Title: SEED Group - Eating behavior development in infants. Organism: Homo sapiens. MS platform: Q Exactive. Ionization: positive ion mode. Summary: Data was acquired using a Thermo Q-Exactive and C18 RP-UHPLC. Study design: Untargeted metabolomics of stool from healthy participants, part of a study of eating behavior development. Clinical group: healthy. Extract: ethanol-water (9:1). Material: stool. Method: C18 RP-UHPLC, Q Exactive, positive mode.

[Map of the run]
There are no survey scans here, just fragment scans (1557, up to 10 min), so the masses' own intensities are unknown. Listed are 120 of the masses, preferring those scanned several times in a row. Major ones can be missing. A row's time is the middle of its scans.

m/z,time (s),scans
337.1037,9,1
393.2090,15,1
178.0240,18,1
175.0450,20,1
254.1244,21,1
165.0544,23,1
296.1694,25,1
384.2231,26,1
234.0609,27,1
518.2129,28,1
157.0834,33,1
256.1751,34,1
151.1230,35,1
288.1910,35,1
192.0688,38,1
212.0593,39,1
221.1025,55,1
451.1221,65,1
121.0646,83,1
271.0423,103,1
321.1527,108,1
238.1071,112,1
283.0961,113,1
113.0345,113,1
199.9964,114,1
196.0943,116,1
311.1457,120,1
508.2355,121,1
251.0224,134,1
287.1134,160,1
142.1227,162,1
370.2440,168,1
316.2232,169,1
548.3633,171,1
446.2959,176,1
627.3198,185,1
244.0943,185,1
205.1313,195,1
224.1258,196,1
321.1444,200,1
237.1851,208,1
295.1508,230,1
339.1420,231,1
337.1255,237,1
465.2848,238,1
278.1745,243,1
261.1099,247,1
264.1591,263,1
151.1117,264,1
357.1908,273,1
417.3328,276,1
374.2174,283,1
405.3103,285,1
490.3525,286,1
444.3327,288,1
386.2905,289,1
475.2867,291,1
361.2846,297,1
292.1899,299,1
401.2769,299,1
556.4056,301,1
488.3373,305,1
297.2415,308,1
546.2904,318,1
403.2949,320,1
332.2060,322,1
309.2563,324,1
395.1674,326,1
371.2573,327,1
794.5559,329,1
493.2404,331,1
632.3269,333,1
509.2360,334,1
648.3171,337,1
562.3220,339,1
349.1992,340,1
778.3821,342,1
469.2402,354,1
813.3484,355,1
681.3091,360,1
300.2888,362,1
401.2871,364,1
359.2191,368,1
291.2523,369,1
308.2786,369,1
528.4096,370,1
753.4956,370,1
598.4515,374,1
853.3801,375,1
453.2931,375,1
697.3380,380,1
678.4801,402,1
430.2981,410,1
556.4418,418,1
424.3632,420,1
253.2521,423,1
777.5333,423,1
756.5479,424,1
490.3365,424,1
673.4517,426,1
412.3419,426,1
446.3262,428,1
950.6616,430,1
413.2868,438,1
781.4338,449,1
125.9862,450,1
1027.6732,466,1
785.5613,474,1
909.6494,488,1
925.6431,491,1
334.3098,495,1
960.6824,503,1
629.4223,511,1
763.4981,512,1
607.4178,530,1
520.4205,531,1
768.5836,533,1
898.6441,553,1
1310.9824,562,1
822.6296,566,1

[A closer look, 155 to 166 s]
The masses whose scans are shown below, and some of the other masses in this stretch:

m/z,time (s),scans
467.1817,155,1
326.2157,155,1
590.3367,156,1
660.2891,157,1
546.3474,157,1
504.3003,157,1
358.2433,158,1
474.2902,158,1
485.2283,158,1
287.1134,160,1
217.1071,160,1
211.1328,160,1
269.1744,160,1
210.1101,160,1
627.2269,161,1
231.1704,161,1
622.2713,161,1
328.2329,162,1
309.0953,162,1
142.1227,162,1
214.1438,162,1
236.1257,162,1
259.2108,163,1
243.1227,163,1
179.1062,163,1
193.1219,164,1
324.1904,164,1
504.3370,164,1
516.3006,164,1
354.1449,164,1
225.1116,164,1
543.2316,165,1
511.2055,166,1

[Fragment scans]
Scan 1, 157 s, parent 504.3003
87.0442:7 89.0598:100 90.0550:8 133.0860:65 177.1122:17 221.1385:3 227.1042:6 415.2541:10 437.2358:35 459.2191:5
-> Ion C21H46NO12+, likely [M+NH4]+ of C21H42O12; structure open. Confidence 0.93.
Fragment ions:
m/z 437.2358 C20H37O10+
m/z 415.2541 C18H39O10+ (C3H7NO2 lost)
m/z 177.1122 C8H17O4+
m/z 89.0598 C4H9O2+
m/z 87.0442 C4H7O2+
Structure candidates for C21H42O12 [M+NH4]+, most likely first:
O=C(O)CCOCCOCCOCCOCCOCCOCCOCCOCCOCCO (14%)
COC(=O)COCCOCCOCCOCCOCCOCCOCCOCCOCCO (7%)
something else (79%)

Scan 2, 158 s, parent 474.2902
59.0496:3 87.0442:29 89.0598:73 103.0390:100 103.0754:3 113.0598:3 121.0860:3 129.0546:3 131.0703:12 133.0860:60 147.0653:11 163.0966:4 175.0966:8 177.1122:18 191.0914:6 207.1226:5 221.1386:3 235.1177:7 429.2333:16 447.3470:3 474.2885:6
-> Ion C20H44NO11+, likely [M+NH4]+ of C20H40O11; structure open. Confidence 0.98.
Fragment ions:
m/z 474.2885 C20H44NO11+ precursor
m/z 429.2333 C18H37O11+ (C2H7N lost)
m/z 235.1177 C10H19O6+
m/z 207.1226 C9H19O5+
m/z 191.0914 C8H15O5+
m/z 177.1122 C8H17O4+
m/z 175.0966 C8H15O4+
m/z 163.0966 C7H15O4+
m/z 147.0653 C6H11O4+
m/z 131.0703 C6H11O3+
m/z 103.0390 C4H7O3+
m/z 89.0598 C4H9O2+
m/z 87.0442 C4H7O2+
Structure candidates for C20H40O11 [M+NH4]+, most likely first:
CCOC(=O)COCCOCCOCCOCCOCCOCCOCCOCCO (in silico) (19%)
something else (81%)

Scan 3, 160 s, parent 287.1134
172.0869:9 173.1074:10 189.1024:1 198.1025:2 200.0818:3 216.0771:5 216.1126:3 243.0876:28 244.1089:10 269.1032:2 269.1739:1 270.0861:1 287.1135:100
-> Composition C14H15N4O3+; not identified further. Confidence 1.00.
Fragment ions:
m/z 287.1135 C14H15N4O3+ precursor
m/z 270.0861 C14H12N3O3+ (NH3 lost)
m/z 269.1032 C14H13N4O2+ (H2O lost)
m/z 244.1089 C13H14N3O2+ (HNCO lost)
m/z 243.0876 C12H11N4O2+ (C2H4O lost)
m/z 216.1126 C12H14N3O+ (C2HNO2 lost)
m/z 216.0771 C11H10N3O2+ (C3H5NO lost)
m/z 200.0818 C11H10N3O+ (C3H5NO2 lost)
m/z 198.1025 C12H12N3+ (C2H3NO3 lost)
m/z 189.1024 C11H13N2O+ (C3H2N2O2 lost)
m/z 173.1074 C11H13N2+
m/z 172.0869 C10H10N3+

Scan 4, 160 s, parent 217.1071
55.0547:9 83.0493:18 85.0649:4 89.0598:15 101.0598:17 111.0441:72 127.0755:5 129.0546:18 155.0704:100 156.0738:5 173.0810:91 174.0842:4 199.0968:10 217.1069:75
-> Composition C10H17O5+; not identified further. Confidence 0.99.
Fragment ions:
m/z 217.1069 C10H17O5+ precursor
m/z 199.0968 C10H15O4+ (H2O lost)
m/z 173.0810 C8H13O4+ (C2H4O lost)
m/z 155.0704 C8H11O3+ (C2H6O2 lost)
m/z 129.0546 C6H9O3+ (C4H8O2 lost)
m/z 127.0755 C7H11O2+ (C3H6O3 lost)
m/z 111.0441 C6H7O2+
m/z 101.0598 C5H9O2+
m/z 89.0598 C4H9O2+
m/z 83.0493 C5H7O+
m/z 55.0547 C4H7+

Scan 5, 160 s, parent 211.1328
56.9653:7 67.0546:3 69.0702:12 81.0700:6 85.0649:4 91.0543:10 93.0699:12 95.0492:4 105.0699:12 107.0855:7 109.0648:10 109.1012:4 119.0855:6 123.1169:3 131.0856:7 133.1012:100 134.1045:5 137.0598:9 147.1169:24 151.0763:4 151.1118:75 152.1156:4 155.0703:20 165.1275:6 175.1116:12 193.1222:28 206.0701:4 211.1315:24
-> Putatively Jasmonic acid (C12H18O3, [M+H]+): CCC=CCC1C(=O)CCC1CC(=O)O.
Fragment ions:
m/z 211.1315 C12H19O3+ precursor
m/z 193.1222 C12H17O2+ (H2O lost)
m/z 175.1116 C12H15O+ (2 H2O lost)
m/z 165.1275 C11H17O+ (CH2O2 lost)
m/z 155.0703 C8H11O3+ (piece *CC1C(=O)CCC1CC(=O)O)
m/z 151.1118 C10H15O+ (piece *C1CCC(=O)C1CC=CCC)
m/z 151.0763 C9H11O2+ (C3H8O lost)
m/z 147.1169 C11H15+ (CH2O2 + H2O lost)
m/z 137.0598 C8H9O2+ (C4H10O lost)
m/z 131.0856 C10H11+
m/z 123.1169 C9H15+ (C3H4O3 lost)
m/z 119.0855 C9H11+ (C3H8O3 lost)
m/z 109.1012 C8H13+
m/z 109.0648 C7H9O+
m/z 107.0855 C8H11+
m/z 105.0699 C8H9+
m/z 95.0492 C6H7O+
m/z 93.0699 C7H9+
m/z 91.0543 C7H7+
m/z 85.0649 C5H9O+
m/z 81.0700 C6H9+
m/z 69.0702 C5H9+ (piece *CC=CCC)
m/z 67.0546 C5H7+

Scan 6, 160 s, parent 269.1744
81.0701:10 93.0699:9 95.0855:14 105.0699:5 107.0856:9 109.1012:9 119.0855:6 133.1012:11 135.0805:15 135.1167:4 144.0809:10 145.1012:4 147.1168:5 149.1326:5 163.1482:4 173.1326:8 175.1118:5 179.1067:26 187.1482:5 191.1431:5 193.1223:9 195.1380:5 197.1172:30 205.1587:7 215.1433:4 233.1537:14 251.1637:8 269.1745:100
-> Composition C15H25O4+; not identified further. Confidence 1.00.
Fragment ions:
m/z 269.1745 C15H25O4+ precursor
m/z 251.1637 C15H23O3+ (H2O lost)
m/z 233.1537 C15H21O2+ (2 H2O lost)
m/z 215.1433 C15H19O+ (3 H2O lost)
m/z 205.1587 C14H21O+ (CH2O2 + H2O lost)
m/z 197.1172 C11H17O3+ (C4H8O lost)
m/z 195.1380 C12H19O2+ (C3H6O2 lost)
m/z 193.1223 C12H17O2+ (C3H8O2 lost)
m/z 191.1431 C13H19O+ (C2H6O3 lost)
m/z 187.1482 C14H19+
m/z 179.1067 C11H15O2+ (C4H10O2 lost)
m/z 175.1118 C12H15O+
m/z 173.1326 C13H17+
m/z 163.1482 C12H19+
m/z 149.1326 C11H17+
m/z 147.1168 C11H15+
m/z 145.1012 C11H13+
m/z 135.1167 C10H15+
m/z 135.0805 C9H11O+
m/z 119.0855 C9H11+
m/z 109.1012 C8H13+
m/z 107.0856 C8H11+
m/z 105.0699 C8H9+
m/z 95.0855 C7H11+
m/z 93.0699 C7H9+
m/z 81.0701 C6H9+
Structure candidates for C15H24O4 [M+H]+, most likely first:
CC1CCC2C(C)COC3OC4(C)CCC1C32OO4 (6%)
Deoxydihydro-artemisinin, CC1CCC2C(C)C(O)OC3OC4(C)CCC1C32O4 (6%)
something else (88%)

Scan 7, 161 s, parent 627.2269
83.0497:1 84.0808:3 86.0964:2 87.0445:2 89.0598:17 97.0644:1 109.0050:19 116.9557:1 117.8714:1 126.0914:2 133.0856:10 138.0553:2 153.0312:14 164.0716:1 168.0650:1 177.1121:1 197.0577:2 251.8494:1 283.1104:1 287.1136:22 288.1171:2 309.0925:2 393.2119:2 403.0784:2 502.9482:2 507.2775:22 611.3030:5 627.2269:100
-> Fragments with one fitting formula: 138.0553 C7H8NO2+, 126.0914 C7H12NO+, 89.0598 C4H9O2+, 87.0445 C4H7O2+, 86.0964 C5H12N+, 84.0808 C5H10N+, 83.0497 C5H7O+. No formula scored well. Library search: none.

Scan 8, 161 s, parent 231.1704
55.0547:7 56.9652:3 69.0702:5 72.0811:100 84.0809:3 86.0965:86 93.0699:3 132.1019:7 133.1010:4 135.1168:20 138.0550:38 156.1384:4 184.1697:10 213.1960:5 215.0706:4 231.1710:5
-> [M+H]+ of C11H22N2O3; a weak lead is ValylIsoleucine, CCC(C)C(NC(=O)C(N)C(C)C)C(=O)O or something close to it. Confidence 0.52.
Fragment ions:
m/z 231.1710 C11H23N2O3+ precursor
m/z 156.1384 C9H18NO+ (C2H5NO2 lost)
m/z 135.1168 C10H15+
m/z 132.1019 C6H14NO2+ (C5H9NO lost)
m/z 86.0965 C5H12N+
m/z 72.0811 C4H10N+
m/z 69.0702 C5H9+
m/z 55.0547 C4H7+

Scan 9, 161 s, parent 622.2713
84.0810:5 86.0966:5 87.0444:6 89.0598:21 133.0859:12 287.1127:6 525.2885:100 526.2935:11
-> Tentative composition C22H49NNaO15S+. Another ion of the same compound would help confirm this. Confidence 0.70.
Fragment ions:
m/z 525.2885 C22H46NaO12+ (H3NO3S lost)
m/z 287.1127 C13H19O7+
m/z 89.0598 C4H9O2+
m/z 87.0444 C4H7O2+
m/z 86.0966 C5H12N+
m/z 84.0810 C5H10N+

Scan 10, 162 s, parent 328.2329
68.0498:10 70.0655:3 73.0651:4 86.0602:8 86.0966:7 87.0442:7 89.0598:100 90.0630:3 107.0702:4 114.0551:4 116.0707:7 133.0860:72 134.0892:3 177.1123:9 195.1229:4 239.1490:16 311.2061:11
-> Ion C14H34NO7+, likely [M+NH4]+ of C14H30O7; structure open. Confidence 0.91.
Fragment ions:
m/z 311.2061 C14H31O7+ (NH3 lost)
m/z 239.1490 C10H23O6+ (C4H11NO lost)
m/z 177.1123 C8H17O4+
m/z 89.0598 C4H9O2+
m/z 87.0442 C4H7O2+
m/z 73.0651 C4H9O+
Structure candidates for C14H30O7 [M+NH4]+, most likely first:
CCOCCOCCOCCOCCOCCOCCO (48%)
CCC(O)COCCOCCOCCOCCOCCO (3%)
something else (49%)

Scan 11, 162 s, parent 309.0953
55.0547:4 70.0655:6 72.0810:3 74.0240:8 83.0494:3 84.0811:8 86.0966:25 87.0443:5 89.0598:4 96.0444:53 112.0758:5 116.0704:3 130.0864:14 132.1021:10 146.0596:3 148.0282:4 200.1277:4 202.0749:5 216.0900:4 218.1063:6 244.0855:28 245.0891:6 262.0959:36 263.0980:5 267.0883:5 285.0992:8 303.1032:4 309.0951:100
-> Tentative composition C14H14N4NaO3+. Another ion of the same compound would help confirm this.

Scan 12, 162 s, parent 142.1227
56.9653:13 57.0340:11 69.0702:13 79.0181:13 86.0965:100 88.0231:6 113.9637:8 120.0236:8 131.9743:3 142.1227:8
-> Composition C8H16NO+; not identified further. Possibly formed in the source. Confidence 0.98.
Fragment ions:
m/z 142.1227 C8H16NO+ precursor
m/z 86.0965 C5H12N+ (C3H4O lost)
m/z 69.0702 C5H9+ (C3H7NO lost)
m/z 57.0340 C3H5O+ (C5H11N lost)

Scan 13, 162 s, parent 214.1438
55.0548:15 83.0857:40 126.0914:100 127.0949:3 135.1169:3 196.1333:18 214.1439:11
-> Composition C11H20NO3+; not identified further. Confidence 1.00.
Fragment ions:
m/z 214.1439 C11H20NO3+ precursor
m/z 196.1333 C11H18NO2+ (H2O lost)
m/z 126.0914 C7H12NO+ (C4H8O2 lost)
m/z 83.0857 C6H11+
m/z 55.0548 C4H7+

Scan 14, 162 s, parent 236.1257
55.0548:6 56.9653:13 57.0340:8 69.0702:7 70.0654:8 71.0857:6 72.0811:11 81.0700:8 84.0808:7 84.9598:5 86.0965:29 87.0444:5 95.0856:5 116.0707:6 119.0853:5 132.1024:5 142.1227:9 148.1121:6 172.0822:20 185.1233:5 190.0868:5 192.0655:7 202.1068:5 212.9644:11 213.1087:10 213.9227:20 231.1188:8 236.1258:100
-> Composition C11H19NNaO3+; not identified further. Another ion of the same compound would help confirm this. Confidence 0.96.
Fragment ions:
m/z 236.1258 C11H19NNaO3+ precursor
m/z 148.1121 C10H14N+
m/z 142.1227 C8H16NO+ (C3H3NaO2 lost)
m/z 132.1024 C6H14NO2+
m/z 119.0853 C9H11+
m/z 116.0707 C5H10NO2+
m/z 95.0856 C7H11+
m/z 87.0444 C4H7O2+
m/z 86.0965 C5H12N+
m/z 84.0808 C5H10N+
m/z 81.0700 C6H9+
m/z 72.0811 C4H10N+
m/z 71.0857 C5H11+
m/z 70.0654 C4H8N+
m/z 69.0702 C5H9+
m/z 57.0340 C3H5O+
m/z 55.0548 C4H7+

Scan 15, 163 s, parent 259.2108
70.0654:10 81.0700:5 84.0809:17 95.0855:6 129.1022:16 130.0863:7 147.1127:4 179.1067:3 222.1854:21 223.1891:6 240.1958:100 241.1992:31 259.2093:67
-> Fragments with one fitting formula: 129.1022 C6H13N2O+. No formula scored well. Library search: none.

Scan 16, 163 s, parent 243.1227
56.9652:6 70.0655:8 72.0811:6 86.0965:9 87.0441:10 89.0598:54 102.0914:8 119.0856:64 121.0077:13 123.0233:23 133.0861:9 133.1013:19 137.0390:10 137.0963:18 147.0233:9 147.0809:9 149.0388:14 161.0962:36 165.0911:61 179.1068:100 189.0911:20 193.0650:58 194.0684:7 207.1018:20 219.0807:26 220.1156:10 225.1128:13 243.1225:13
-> Composition C12H19O5+; not identified further. Confidence 0.91.
Fragment ions:
m/z 243.1225 C12H19O5+ precursor
m/z 225.1128 C12H17O4+ (H2O lost)
m/z 207.1018 C12H15O3+ (2 H2O lost)
m/z 189.0911 C12H13O2+ (3 H2O lost)
m/z 179.1068 C11H15O2+ (CH2O2 + H2O lost)
m/z 165.0911 C10H13O2+ (C2H6O3 lost)
m/z 161.0962 C11H13O+
m/z 147.0809 C10H11O+
m/z 137.0963 C9H13O+
m/z 119.0856 C9H11+
m/z 89.0598 C4H9O2+
m/z 87.0441 C4H7O2+

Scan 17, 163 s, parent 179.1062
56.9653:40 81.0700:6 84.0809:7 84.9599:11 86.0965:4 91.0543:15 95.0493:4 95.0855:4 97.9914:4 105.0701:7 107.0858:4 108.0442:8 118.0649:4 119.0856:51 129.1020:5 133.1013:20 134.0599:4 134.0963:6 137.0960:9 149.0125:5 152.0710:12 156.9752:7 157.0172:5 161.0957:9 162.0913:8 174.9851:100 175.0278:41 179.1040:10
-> Ion C11H15O2+, likely [M+H]+ of C11H14O2; structure open. Much of the strong signal is not assigned to this ion.

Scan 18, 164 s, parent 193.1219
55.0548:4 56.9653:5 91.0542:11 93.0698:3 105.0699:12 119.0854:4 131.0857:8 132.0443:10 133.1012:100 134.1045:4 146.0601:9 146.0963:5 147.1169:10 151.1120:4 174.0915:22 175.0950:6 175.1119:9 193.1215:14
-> Comes out with scan 5, and together they fit one molecule, C12H18O3, as [M+H]+ there and [M+H-H2O]+ here. That would make the ion C12H17O2+.
Fragment ions:
m/z 193.1215 C12H17O2+ precursor
m/z 175.1119 C12H15O+ (H2O lost)
m/z 147.1169 C11H15+ (CH2O2 lost)
m/z 131.0857 C10H11+ (C2H6O2 lost)
m/z 119.0854 C9H11+ (C3H6O2 lost)
m/z 105.0699 C8H9+ (C4H8O2 lost)
m/z 91.0542 C7H7+
Structure candidates, most likely first:
Jasmonic acid, CCC=CCC1C(=O)CCC1CC(=O)O as [M+H-H2O]+ (10%)
Dimethylbenzylcarbinyl acetate, CC(=O)OC(C)(C)Cc1ccccc1 as [M+H]+ (4%)
something else (86%)

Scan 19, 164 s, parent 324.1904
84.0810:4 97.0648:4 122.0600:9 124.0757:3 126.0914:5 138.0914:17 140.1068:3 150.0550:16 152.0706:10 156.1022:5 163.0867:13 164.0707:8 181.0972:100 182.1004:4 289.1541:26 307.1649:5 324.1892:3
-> Tentative composition C16H26N3O4+. This scan alone may not settle the call. Confidence 0.84.
Fragment ions:
m/z 324.1892 C16H26N3O4+ precursor
m/z 307.1649 C16H23N2O4+ (NH3 lost)
m/z 289.1541 C16H21N2O3+ (H2O + NH3 lost)
m/z 181.0972 C9H13N2O2+
m/z 164.0707 C9H10NO2+
m/z 163.0867 C9H11N2O+
m/z 156.1022 C8H14NO2+
m/z 152.0706 C8H10NO2+
m/z 150.0550 C8H8NO2+
m/z 138.0914 C8H12NO+
m/z 126.0914 C7H12NO+
m/z 122.0600 C7H8NO+

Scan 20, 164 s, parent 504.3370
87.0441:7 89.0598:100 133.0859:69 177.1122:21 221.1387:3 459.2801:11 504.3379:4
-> Tentatively CCOCCOCCOCCOCCOCCOCCOCCOCCOCCOCCO (C22H46O11, [M+NH4]+). Confidence 0.64. Class: Organooxygen compounds.
Fragment ions:
m/z 504.3379 C22H50NO11+ precursor
m/z 459.2801 C20H43O11+ (C2H7N lost)
m/z 177.1122 C8H17O4+
m/z 89.0598 C4H9O2+
m/z 87.0441 C4H7O2+
Structure candidates for C22H46O11 [M+NH4]+, most likely first:
CCOCCOCCOCCOCCOCCOCCOCCOCCOCCOCCO (64%)
OCCOCCOCCOCCOCCCCOCCOCCOCCOCCOCCO (3%)
something else (33%)

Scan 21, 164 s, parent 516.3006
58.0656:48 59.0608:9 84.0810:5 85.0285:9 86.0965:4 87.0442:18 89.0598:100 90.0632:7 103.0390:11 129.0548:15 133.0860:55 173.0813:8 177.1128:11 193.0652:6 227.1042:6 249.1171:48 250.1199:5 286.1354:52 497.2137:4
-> Composition C22H46NO12+; not identified further. Confidence 0.97.
Fragment ions:
m/z 193.0652 C14H9O+
m/z 177.1128 C8H17O4+
m/z 173.0813 C8H13O4+
m/z 129.0548 C6H9O3+
m/z 103.0390 C4H7O3+
m/z 89.0598 C4H9O2+
m/z 87.0442 C4H7O2+
m/z 85.0285 C4H5O2+

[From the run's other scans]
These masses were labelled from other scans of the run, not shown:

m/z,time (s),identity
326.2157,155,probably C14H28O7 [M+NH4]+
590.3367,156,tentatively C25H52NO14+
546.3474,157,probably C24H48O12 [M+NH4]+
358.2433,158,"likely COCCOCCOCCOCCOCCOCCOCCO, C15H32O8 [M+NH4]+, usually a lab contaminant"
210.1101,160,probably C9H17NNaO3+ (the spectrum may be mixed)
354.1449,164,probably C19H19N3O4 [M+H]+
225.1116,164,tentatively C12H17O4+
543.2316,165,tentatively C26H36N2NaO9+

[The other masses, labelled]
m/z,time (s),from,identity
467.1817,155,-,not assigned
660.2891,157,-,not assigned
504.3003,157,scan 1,probably C21H42O12 [M+NH4]+
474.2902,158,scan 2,probably C20H40O11 [M+NH4]+
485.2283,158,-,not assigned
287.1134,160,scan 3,C14H15N4O3+
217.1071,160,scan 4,C10H17O5+
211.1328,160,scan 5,"putatively Jasmonic acid, C12H18O3 [M+H]+"
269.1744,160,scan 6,C15H25O4+
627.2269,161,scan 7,not assigned
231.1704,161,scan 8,"tentatively ValylIsoleucine or an isomer, C11H22N2O3 [M+H]+"
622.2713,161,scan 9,tentatively C22H49NNaO15S+
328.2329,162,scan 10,"probably C14H30O7 [M+NH4]+, in a PEG-type series, so probably a contaminant"
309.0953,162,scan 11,tentatively C14H14N4NaO3+
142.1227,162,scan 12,C8H16NO+
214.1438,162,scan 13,C11H20NO3+
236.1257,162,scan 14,probably C11H19NNaO3+
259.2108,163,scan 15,not assigned
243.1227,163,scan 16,C12H19O5+
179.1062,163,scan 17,probably C11H14O2 [M+H]+ (the spectrum may be mixed)
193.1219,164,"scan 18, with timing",probably [M+H-H2O]+ of the molecule that gives 211.1328 (putatively Jasmonic acid)
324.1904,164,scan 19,tentatively C16H26N3O4+
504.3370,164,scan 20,"tentatively CCOCCOCCOCCOCCOCCOCCOCCOCCOCCOCCO, C22H46O11 [M+NH4]+, usually a lab contaminant"
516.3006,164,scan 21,C22H46NO12+
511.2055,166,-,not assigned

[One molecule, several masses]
- At 160 s, 2 masses probably come from one molecule, putatively Jasmonic acid (C12H18O3): 211.1328 [M+H]+ and 193.1219 [M+H-H2O]+.